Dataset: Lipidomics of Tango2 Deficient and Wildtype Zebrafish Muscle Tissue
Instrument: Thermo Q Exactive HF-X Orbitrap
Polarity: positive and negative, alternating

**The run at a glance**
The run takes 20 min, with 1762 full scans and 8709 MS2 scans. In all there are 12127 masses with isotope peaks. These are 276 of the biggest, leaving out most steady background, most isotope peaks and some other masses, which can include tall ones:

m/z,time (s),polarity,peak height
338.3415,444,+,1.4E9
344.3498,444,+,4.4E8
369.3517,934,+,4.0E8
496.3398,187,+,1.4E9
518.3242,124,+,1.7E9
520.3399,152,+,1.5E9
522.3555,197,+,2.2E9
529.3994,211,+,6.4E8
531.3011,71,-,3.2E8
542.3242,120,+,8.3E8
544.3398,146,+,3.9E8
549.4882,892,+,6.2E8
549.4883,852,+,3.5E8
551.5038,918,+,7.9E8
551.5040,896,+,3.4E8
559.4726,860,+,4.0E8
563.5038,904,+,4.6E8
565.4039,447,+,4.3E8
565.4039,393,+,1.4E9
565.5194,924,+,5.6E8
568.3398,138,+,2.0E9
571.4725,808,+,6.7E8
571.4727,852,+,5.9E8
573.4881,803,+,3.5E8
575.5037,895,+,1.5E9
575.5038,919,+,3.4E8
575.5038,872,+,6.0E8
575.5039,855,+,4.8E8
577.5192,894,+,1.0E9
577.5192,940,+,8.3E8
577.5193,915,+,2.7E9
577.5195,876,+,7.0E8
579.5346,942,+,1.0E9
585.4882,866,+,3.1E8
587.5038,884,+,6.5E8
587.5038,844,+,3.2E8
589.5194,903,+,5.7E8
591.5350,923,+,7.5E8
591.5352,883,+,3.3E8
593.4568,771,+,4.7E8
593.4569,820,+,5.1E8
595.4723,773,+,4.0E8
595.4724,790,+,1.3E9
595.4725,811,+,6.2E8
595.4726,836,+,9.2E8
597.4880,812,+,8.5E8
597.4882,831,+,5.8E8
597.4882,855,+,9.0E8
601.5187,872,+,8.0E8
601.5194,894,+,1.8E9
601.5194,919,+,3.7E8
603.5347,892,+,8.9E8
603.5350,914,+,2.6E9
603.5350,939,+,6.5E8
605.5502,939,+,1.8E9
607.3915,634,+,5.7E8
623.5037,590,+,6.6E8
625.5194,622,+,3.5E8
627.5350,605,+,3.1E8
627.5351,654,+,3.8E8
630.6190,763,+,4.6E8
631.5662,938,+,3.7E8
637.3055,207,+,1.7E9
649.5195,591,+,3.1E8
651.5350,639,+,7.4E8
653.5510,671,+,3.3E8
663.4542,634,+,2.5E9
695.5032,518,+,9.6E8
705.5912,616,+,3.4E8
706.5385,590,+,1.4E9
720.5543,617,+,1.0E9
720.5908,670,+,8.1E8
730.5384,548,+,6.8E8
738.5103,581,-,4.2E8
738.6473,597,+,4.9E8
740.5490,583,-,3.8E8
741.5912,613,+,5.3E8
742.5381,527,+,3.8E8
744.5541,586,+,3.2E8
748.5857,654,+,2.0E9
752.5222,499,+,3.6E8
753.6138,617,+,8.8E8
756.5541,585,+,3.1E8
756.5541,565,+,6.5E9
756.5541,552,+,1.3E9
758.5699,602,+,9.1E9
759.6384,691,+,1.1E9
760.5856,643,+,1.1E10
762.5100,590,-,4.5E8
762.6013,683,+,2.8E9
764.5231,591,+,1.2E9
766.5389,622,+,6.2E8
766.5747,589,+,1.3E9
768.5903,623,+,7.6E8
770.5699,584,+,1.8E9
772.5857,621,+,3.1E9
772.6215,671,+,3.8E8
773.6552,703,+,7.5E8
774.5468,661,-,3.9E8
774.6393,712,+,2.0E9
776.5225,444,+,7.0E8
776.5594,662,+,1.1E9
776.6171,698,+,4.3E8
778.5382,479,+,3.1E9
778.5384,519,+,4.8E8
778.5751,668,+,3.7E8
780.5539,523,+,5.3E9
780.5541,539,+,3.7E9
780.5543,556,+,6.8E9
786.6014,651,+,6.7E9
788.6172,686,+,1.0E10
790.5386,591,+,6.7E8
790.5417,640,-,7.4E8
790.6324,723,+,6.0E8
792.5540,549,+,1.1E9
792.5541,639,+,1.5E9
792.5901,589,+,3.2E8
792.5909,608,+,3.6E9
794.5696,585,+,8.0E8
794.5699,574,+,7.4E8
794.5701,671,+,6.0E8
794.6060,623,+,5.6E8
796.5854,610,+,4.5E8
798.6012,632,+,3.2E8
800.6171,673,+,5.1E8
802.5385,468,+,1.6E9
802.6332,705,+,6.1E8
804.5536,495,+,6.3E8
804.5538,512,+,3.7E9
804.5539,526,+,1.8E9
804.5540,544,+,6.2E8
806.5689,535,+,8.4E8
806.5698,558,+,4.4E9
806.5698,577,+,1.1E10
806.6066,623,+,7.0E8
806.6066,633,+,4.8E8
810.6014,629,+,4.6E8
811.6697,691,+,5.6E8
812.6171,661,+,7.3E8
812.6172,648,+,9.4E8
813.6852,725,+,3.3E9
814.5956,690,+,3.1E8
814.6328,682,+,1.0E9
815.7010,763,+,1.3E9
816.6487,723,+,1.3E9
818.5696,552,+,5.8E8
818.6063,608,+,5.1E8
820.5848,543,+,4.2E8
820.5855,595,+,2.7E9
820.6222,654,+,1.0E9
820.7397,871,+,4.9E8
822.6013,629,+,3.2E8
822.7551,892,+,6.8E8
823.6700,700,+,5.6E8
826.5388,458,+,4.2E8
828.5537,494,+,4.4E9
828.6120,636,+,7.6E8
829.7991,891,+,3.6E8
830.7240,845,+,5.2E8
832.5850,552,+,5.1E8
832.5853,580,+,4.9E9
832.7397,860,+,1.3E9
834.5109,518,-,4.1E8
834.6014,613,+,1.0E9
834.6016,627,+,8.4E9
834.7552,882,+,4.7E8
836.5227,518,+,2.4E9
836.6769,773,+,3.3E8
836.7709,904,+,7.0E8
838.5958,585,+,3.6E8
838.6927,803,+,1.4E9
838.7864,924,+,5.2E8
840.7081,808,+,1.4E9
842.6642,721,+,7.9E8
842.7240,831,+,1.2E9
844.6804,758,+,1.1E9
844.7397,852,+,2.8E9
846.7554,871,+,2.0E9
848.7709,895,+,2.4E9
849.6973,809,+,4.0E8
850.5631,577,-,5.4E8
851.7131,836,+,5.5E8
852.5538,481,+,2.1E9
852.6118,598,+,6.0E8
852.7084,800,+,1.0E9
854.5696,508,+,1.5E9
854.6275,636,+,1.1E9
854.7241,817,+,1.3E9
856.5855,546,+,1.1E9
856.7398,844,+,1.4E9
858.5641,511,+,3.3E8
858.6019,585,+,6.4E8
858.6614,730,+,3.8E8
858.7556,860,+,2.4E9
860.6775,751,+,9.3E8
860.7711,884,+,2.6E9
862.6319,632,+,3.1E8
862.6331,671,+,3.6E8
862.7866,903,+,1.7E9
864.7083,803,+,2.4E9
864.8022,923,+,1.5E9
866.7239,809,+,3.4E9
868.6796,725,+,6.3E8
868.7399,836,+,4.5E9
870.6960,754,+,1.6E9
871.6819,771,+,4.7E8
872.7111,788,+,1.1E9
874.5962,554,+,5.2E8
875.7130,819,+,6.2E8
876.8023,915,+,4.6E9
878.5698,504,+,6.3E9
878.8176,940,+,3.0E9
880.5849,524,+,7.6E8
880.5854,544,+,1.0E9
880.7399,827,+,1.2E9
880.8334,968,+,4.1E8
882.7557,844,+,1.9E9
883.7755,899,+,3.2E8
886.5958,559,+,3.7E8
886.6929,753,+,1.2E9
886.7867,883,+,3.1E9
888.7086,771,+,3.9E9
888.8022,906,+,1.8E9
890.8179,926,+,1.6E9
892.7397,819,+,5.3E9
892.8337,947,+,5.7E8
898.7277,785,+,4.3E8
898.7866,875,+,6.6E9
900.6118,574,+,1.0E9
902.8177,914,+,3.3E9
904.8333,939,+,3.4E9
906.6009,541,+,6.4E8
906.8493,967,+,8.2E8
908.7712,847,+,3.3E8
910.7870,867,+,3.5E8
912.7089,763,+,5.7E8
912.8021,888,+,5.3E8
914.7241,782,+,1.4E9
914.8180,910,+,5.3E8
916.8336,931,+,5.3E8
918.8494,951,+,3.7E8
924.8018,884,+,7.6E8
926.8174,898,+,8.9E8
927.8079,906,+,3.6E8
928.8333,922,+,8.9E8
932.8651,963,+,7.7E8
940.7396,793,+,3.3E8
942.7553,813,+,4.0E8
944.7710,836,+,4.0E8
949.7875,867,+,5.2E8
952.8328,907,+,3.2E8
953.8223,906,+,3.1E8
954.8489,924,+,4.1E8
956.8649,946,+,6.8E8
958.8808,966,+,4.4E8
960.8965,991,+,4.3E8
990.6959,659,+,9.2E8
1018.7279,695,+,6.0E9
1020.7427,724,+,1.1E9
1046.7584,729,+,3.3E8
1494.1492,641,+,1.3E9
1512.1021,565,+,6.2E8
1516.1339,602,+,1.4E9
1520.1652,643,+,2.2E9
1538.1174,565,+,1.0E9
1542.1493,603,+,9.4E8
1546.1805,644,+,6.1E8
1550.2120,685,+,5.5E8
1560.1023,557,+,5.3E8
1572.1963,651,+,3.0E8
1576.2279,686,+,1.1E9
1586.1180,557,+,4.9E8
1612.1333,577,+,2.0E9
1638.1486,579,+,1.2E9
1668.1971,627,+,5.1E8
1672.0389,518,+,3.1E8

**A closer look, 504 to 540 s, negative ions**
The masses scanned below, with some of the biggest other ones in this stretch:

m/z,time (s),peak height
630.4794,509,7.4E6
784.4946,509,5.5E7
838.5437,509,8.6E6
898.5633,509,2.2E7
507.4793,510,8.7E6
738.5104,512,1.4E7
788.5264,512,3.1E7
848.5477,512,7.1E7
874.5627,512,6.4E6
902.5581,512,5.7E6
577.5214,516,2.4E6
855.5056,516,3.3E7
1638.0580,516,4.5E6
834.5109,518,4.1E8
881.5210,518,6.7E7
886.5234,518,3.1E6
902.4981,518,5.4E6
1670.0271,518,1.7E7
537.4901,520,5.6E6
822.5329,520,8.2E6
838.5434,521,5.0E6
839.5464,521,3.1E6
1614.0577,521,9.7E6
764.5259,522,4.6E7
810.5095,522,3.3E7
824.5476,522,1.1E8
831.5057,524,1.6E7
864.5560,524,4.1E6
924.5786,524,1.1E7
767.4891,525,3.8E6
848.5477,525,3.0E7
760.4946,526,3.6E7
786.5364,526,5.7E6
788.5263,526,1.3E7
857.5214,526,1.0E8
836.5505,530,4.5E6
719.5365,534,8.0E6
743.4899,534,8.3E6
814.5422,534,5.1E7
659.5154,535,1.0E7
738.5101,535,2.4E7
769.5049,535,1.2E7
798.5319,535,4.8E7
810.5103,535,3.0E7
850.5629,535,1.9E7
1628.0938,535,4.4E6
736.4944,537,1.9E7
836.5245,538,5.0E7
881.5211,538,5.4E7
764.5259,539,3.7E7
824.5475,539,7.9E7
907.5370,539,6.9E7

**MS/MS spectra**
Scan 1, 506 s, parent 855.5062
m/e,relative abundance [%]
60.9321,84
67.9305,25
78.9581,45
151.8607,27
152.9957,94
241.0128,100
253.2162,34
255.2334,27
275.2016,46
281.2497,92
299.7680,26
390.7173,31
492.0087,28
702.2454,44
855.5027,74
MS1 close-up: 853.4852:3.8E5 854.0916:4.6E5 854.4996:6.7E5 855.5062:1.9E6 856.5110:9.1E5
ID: Level 3: PI 18:1_18:4 | C45H77O13P | [M-H]-.
Peak assignments:
- 152.9957 = C3H6O5P-
- 241.0128 = C6H10O8P-
- 255.2334 = C16H31O2-
- 275.2016 = C18H27O2-
- 281.2497 = C18H33O2-
- 855.5027 = C45H76O13P- (precursor)

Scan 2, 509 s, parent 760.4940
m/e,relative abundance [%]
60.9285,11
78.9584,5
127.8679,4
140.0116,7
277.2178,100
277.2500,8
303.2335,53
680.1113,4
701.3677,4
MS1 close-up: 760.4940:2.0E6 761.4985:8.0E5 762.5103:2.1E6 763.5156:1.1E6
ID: Lipid: PE 18:3_20:4 (C43H72NO8P, [M-H]-). Double-bond positions are not determined.
Peak assignments:
- 140.0116 = C2H7NO4P-
- 277.2178 = C18H29O2-
- 303.2335 = C20H31O2-

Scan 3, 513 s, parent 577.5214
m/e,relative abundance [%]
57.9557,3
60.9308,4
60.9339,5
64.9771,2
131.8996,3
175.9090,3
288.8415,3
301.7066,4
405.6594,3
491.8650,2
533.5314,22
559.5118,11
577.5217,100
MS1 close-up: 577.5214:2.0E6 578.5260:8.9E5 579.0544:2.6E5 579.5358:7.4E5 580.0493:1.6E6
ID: The ion is C37H69O4-. Class: Fatty Acyls.
Peak assignments:
- 533.5314 = C36H69O2- loss of CO2
- 559.5118 = C37H67O3- loss of H2O
- 577.5217 = C37H69O4- (precursor)

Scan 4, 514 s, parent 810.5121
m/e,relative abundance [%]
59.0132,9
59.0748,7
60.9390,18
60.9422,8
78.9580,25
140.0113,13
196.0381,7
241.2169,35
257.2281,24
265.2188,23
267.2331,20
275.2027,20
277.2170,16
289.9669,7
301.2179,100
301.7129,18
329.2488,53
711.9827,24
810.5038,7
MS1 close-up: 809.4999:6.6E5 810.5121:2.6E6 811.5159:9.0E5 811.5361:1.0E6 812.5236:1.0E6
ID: Lipid: PE 20:5_22:5 (C47H74NO8P, [M-H]-).
Peak assignments:
- 59.0132 = C2H3O2-
- 140.0113 = C6H4O4-•
- 196.0381 = C5H11NO5P-
- 257.2281 = C19H29-
- 265.2188 = C17H29O2-
- 267.2331 = C17H31O2-
- 275.2027 = C18H27O2-
- 301.2179 = C20H29O2-
- 329.2488 = C22H33O2-
- 810.5038 = C47H73NO8P- (precursor)

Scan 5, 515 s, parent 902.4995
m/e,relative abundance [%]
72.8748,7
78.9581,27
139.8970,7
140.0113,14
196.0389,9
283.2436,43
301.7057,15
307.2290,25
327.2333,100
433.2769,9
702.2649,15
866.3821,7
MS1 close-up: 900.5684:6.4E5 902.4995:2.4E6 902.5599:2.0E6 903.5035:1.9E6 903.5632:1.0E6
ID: A weak lead: PE 44:12, C49H74NO8P, [M-H+HCOONa]-. Another ion of the same compound would help confirm this.
Peak assignments:
- 140.0113 = C6H4O4-•
- 283.2436 = C21H31-
- 307.2290 = C19H31O3-
- 433.2769 = C29H37O3-

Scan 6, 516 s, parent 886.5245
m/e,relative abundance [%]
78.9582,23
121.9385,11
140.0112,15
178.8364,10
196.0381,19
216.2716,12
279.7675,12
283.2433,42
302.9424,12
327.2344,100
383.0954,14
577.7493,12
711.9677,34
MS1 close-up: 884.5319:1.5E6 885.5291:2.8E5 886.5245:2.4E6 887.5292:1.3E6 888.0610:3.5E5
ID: Likely the lipid PE 42:10;O (C47H74NO9P, [M+CH3COO]-).
Peak assignments:
- 140.0112 = C6H4O4-•
- 196.0381 = C5H11NO5P-
- 283.2433 = C21H31-
- 327.2344 = C22H31O2-
- 383.0954 = C24H15O5-

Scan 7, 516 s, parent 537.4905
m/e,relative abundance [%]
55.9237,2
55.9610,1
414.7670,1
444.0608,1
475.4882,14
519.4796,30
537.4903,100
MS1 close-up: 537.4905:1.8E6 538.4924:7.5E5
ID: Ion formula probably C34H65O4-. Class: Fatty Acyls.
Peak assignments:
- 519.4796 = C34H63O3- loss of H2O
- 537.4903 = C34H65O4- (precursor)
Candidates for C34H66O4 [M-H]-, with the chance of each:
- 2-ethyl-2,3-dioctylhexadecanedioic acid, CCCCCCCCC(CCCCCCCCCCCCC(=O)O)C(CC)(CCCCCCCC)C(=O)O 11%
- 4-ethyl-2,2-dioctylhexadecanedioic acid, CCCCCCCCC(CCCCCCCC)(CC(CC)CCCCCCCCCCCC(=O)O)C(=O)O 3%
- something else 86%

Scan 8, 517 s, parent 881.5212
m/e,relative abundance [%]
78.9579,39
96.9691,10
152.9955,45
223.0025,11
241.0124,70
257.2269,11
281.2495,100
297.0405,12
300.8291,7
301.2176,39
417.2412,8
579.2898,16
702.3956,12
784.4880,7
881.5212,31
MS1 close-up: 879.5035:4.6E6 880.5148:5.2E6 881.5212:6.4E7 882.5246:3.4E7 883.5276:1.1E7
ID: PI 18:1_20:5, C47H79O13P, [M-H]-; phosphatidylinositol by its class-specific fragments. Chain lengths come from the fragments; sn-positions and double-bond positions are open.
Peak assignments:
- 96.9691 = H2O4P-
- 152.9955 = C3H6O5P-
- 223.0025 = C6H8O7P-
- 241.0124 = C6H10O8P-
- 281.2495 = C18H33O2-
- 301.2176 = C20H29O2-
- 417.2412 = C21H38O6P-
- 702.3956 = C39H59O9P-•
- 881.5212 = C47H78O13P- (precursor)

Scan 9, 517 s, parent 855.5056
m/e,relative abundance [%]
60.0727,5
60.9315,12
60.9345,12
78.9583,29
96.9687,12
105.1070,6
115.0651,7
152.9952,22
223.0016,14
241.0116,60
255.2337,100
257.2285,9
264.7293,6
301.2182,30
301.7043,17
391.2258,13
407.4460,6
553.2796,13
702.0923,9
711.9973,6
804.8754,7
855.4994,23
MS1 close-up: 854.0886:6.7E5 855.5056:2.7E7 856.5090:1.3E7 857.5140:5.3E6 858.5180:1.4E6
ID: The fragments point to phosphatidylinositol: PI 16:0_20:5, C45H77O13P, [M-H]-.
Peak assignments:
- 223.0016 = C6H8O7P-
- 255.2337 = C16H31O2-
- 257.2285 = C19H29-
- 301.2182 = C20H29O2-
- 391.2258 = C19H36O6P-
- 553.2796 = C25H46O11P-
- 855.4994 = C45H76O13P- (precursor)

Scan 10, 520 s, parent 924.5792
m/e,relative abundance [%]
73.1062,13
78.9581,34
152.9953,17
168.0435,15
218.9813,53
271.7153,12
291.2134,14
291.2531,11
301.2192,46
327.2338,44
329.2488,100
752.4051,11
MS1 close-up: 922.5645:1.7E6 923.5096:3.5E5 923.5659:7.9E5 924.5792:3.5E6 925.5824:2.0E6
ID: Likely the lipid PC 44:11 (C52H82NO8P, [M+HCOO]-). A better scan would help confirm this.
Peak assignments:
- 168.0435 = C4H11NO4P-
- 291.2134 = C22H27-
- 301.2192 = C20H29O2-
- 327.2338 = C22H31O2-
- 329.2488 = C22H33O2-

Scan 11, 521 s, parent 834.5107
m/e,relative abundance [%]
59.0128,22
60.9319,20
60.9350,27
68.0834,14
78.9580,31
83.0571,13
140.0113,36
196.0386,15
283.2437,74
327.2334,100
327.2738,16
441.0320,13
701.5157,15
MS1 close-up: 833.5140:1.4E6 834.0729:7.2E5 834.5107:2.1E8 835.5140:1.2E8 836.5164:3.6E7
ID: Elutes with scan 5, and the two masses fit one molecule, C49H74NO8P, as [M-H+HCOONa]- there and [M-H]- here. Lipid: PE 22:6_22:6 (C49H74NO8P, [M-H]-). Chain lengths come from the fragments; sn-positions and double-bond positions are open.
Peak assignments:
- 140.0113 = C6H4O4-•
- 196.0386 = C5H11NO5P-
- 283.2437 = C21H31-
- 327.2334 = C22H31O2-
- 701.5157 = C46H69O5-

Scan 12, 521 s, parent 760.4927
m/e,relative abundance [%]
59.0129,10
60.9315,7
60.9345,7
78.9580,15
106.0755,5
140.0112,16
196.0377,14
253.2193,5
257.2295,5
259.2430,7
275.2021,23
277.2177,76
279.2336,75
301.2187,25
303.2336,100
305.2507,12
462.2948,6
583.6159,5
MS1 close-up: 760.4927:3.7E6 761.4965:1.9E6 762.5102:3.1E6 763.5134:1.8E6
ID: PE 38:7, C43H72NO8P, [M-H]-; phosphatidylethanolamine by its class-specific fragments. Sum composition; the individual chains are not resolved.
Peak assignments:
- 140.0112 = C6H4O4-•
- 196.0377 = C9H8O5-•
- 253.2193 = C16H29O2-
- 257.2295 = C19H29-
- 275.2021 = C18H27O2-
- 277.2177 = C18H29O2-
- 279.2336 = C18H31O2-
- 301.2187 = C20H29O2-
- 303.2336 = C20H31O2-
- 305.2507 = C20H33O2-

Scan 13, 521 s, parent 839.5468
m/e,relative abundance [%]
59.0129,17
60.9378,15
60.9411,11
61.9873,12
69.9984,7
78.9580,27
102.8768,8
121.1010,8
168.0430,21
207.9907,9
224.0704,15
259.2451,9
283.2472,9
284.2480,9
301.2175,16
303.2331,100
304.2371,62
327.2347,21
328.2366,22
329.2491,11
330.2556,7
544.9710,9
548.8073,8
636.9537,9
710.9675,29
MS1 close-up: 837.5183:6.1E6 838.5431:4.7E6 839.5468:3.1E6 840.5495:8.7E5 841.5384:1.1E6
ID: The ion is C49H77NO8P-. What was isolated is the M+1 isotope of that ion.

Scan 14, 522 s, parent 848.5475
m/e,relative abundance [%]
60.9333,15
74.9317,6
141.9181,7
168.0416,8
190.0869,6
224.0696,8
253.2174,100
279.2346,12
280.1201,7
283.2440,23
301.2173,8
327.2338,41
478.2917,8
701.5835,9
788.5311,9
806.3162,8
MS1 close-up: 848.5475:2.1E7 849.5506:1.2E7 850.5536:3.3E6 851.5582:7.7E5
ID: The fragments point to phosphatidylcholine: PC 16:1_22:6, C46H78NO8P, [M+HCOO]-. Double-bond positions are not determined.
Peak assignments:
- 224.0696 = C7H15NO5P-
- 253.2174 = C16H29O2-
- 279.2346 = C18H31O2-
- 280.1201 = C14H18NO5-
- 283.2440 = C21H31-
- 301.2173 = C20H29O2-
- 327.2338 = C22H31O2-

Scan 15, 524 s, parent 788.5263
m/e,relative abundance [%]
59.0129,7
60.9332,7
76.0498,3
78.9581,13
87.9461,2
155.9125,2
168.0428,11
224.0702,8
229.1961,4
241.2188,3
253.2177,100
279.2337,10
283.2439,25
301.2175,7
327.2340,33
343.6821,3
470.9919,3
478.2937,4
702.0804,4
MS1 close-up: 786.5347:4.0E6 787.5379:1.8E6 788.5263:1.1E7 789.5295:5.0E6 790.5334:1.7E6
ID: Likely formula C45H76NO8P ([M-H]-, ion C45H75NO8P-). Class: Glycerophospholipids.
Peak assignments:
- 168.0428 = C8H8O4-•
- 224.0702 = C7H15NO5P-
- 253.2177 = C16H29O2-
- 279.2337 = C18H31O2-
- 283.2439 = C21H31-
- 301.2175 = C20H29O2-
- 327.2340 = C22H31O2-
Candidates for C45H76NO8P [M-H]-, with the chance of each:
- CCC=CCC=CCC=CCC=CCC=CCC=CCCC(=O)OC(COC(=O)CCCCCCCC=CCCCCCC)COP(=O)(O)OCCN(C)C 25%
- CCC=CCC=CCC=CCC=CCC=CCC=CCCC(=O)OCC(COP(=O)(O)OCCN(C)C)OC(=O)CCCCCCCC=CCCCCCC 20%
- something else 55%

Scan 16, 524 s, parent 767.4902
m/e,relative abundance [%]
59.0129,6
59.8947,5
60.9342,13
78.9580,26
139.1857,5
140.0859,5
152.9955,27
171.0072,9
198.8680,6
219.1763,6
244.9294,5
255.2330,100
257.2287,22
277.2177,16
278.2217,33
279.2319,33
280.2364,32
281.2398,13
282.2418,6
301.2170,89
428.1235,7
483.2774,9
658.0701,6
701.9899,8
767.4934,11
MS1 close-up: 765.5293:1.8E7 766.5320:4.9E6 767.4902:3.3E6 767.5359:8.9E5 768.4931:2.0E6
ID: Lipid: PG 16:0_20:5 (C42H73O10P, [M-H]-). Double-bond positions are not determined.
Peak assignments:
- 152.9955 = C3H6O5P-
- 171.0072 = C3H8O6P-
- 219.1763 = C15H23O-
- 255.2330 = C16H31O2-
- 257.2287 = C19H29-
- 277.2177 = C18H29O2-
- 767.4934 = C42H72O10P- (precursor)

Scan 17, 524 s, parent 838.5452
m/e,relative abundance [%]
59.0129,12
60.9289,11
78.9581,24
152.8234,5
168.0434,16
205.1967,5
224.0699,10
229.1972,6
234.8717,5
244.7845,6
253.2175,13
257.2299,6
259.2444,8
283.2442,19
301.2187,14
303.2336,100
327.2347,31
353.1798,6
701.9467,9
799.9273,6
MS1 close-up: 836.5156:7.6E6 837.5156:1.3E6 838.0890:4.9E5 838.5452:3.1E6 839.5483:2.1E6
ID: Likely formula C49H78NO8P ([M-H]-, ion C49H77NO8P-). Class: Glycerophospholipids.
Peak assignments:
- 168.0434 = C4H11NO4P-
- 205.1967 = C15H25-
- 224.0699 = C7H15NO5P-
- 229.1972 = C17H25-
- 253.2175 = C16H29O2-
- 259.2444 = C19H31-
- 283.2442 = C21H31-
- 301.2187 = C20H29O2-
- 303.2336 = C20H31O2-
- 327.2347 = C22H31O2-
Candidates for C49H78NO8P [M-H]-, with the chance of each:
- CCC=CCC=CCC=CCC=CCC=CCC=CCCC(=O)OC(COC(=O)CCCCCCC=CCC=CCC=CCC=CCC)COP(=O)(O)OCCN(C)C 20%
- CCC=CCC=CCC=CCC=CCC=CCC=CCCC(=O)OCC(COP(=O)(O)OCCN(C)C)OC(=O)CCCCCCC=CCC=CCC=CCC=CCC 18%
- something else 62%

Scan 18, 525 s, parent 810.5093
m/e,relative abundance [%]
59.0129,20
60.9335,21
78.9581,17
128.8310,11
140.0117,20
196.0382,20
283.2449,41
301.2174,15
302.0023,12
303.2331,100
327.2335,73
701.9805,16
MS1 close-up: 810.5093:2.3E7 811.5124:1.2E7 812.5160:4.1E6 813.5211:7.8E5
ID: Fragments are those of a phosphatidylethanolamine. Mass fits PE 20:4_22:6, C47H74NO8P, as [M-H]-.
Peak assignments:
- 140.0117 = C2H7NO4P-
- 196.0382 = C5H11NO5P-
- 283.2449 = C21H31-
- 301.2174 = C20H29O2-
- 303.2331 = C20H31O2-
- 327.2335 = C22H31O2-

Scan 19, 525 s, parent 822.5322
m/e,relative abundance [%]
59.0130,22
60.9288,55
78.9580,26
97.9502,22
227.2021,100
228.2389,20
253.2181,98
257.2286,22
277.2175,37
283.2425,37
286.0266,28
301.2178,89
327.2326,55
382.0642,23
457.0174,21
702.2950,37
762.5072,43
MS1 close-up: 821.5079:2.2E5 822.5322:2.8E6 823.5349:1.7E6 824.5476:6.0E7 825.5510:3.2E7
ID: [M+HCOO]- of PC 36:6, C44H76NO8P (rule-based lipid annotation). Only the total of carbons and double bonds is known.
Peak assignments:
- 227.2021 = C14H27O2-
- 253.2181 = C16H29O2-
- 257.2286 = C19H29-
- 277.2175 = C18H29O2-
- 286.0266 = C11H11O7P-•
- 301.2178 = C20H29O2-
- 327.2326 = C15H36O5P-

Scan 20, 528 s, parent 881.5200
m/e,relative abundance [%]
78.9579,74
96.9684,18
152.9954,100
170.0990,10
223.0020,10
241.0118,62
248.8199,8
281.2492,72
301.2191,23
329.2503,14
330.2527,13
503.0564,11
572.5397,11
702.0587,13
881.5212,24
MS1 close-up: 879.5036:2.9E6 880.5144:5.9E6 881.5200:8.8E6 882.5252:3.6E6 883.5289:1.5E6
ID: Level 3: PI 18:1_20:5 | C47H79O13P | [M-H]-.
Peak assignments:
- 223.0020 = C6H8O7P-
- 281.2492 = C18H33O2-
- 301.2191 = C20H29O2-
- 329.2503 = C22H33O2-
- 881.5212 = C47H78O13P- (precursor)

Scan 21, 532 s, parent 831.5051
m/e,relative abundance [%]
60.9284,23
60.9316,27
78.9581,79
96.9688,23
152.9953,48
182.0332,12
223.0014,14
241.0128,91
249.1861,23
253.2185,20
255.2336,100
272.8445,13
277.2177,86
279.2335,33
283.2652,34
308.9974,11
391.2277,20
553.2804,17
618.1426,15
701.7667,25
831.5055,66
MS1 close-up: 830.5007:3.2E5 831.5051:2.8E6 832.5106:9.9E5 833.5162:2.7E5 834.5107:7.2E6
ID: The fragments point to phosphatidylinositol: PI 16:0_18:3, C43H77O13P, [M-H]-. Chain lengths come from the fragments; sn-positions and double-bond positions are open.
Peak assignments:
- 223.0014 = C6H8O7P-
- 241.0128 = C6H10O8P-
- 249.1861 = C16H25O2-
- 253.2185 = C16H29O2-
- 255.2336 = C16H31O2-
- 277.2177 = C18H29O2-
- 279.2335 = C18H31O2-
- 283.2652 = C18H35O2-
- 391.2277 = C19H36O6P-
- 553.2804 = C25H46O11P-
- 831.5055 = C43H76O13P- (precursor)

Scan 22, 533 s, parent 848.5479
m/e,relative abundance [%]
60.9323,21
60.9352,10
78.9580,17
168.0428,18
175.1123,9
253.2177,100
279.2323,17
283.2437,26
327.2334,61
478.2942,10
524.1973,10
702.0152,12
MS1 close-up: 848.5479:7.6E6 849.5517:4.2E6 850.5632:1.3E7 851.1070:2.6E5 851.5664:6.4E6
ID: Likely formula C46H78NO8P ([M+HCOO]-, ion C47H79NO10P-). Class: Glycerophospholipids.
Peak assignments:
- 168.0428 = C8H8O4-•
- 253.2177 = C16H29O2-
- 283.2437 = C21H31-
- 327.2334 = C22H31O2-
- 478.2942 = C23H45NO7P-

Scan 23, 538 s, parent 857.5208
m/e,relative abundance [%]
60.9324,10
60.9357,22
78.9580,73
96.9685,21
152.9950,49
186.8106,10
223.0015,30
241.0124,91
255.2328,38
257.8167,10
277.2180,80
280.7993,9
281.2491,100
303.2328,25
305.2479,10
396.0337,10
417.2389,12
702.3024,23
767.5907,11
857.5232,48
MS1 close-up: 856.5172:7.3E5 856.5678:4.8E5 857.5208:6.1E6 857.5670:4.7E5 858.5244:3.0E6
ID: Lipid: PI 18:1_18:3 (C45H79O13P, [M-H]-).
Peak assignments:
- 223.0015 = C6H8O7P-
- 241.0124 = C6H10O8P-
- 277.2180 = C18H29O2-
- 281.2491 = C18H33O2-
- 857.5232 = C45H78O13P- (precursor)

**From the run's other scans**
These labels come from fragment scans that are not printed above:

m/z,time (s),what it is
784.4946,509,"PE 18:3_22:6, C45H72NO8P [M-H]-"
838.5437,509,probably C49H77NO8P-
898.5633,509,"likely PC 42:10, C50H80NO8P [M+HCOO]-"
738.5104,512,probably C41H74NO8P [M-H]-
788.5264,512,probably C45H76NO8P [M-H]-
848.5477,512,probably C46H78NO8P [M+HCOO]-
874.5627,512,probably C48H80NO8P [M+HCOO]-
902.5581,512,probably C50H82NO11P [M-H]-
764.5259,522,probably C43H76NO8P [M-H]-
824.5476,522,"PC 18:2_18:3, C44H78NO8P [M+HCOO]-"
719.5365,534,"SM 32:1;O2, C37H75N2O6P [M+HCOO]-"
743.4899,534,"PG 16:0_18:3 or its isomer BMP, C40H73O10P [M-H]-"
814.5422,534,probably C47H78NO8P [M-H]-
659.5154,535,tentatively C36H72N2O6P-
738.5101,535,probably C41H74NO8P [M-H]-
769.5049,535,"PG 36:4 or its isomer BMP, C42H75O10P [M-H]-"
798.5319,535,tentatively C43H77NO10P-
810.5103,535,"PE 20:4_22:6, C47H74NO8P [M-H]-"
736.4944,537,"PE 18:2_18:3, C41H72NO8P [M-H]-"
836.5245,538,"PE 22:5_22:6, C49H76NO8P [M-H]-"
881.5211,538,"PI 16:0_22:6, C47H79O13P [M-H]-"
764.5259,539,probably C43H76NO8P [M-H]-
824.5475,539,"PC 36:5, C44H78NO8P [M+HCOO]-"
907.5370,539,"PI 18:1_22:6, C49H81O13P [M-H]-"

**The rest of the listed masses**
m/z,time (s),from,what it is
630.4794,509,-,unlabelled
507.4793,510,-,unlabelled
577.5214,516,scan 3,C37H69O4-
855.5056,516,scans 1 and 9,"PI 18:1_18:4, C45H77O13P [M-H]-"
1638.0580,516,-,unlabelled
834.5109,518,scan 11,"PE 22:6_22:6, C49H74NO8P [M-H]-"
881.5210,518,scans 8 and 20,"PI 18:1_20:5, C47H79O13P [M-H]-"
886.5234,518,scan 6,"likely PE 42:10;O, C47H74NO9P [M+CH3COO]-"
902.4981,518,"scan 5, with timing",probably [M-H+HCOONa]- of the molecule that gives 834.5109 (PE 22:6_22:6)
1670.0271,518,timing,probably [2M-H]- of the molecule that gives 834.5109 (PE 22:6_22:6)
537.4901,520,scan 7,tentatively C34H65O4-
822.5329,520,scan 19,"PC 36:6, C44H76NO8P [M+HCOO]-"
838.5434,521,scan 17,probably C49H78NO8P [M-H]-
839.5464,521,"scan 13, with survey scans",probably an isotope peak of 838.5434
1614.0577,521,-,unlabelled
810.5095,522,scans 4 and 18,"PE 20:5_22:5, C47H74NO8P [M-H]-"
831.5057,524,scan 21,"PI 16:0_18:3, C43H77O13P [M-H]-"
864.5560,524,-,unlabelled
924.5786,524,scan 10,"likely PC 44:11, C52H82NO8P [M+HCOO]-"
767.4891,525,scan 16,"PG 16:0_20:5 or its isomer BMP, C42H73O10P [M-H]-"
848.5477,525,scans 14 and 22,"PC 16:1_22:6, C46H78NO8P [M+HCOO]-"
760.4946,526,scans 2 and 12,"PE 18:3_20:4, C43H72NO8P [M-H]-"
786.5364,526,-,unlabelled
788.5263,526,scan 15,probably C45H76NO8P [M-H]-
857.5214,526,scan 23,"PI 18:1_18:3, C45H79O13P [M-H]-"
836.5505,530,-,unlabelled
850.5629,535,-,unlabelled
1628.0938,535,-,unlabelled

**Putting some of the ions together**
- At 518 s, 3 masses probably come from one molecule, PE 22:6_22:6 (C49H74NO8P): 834.5109 [M-H]-, 902.4981 [M-H+HCOONa]- and 1670.0271 [2M-H]-.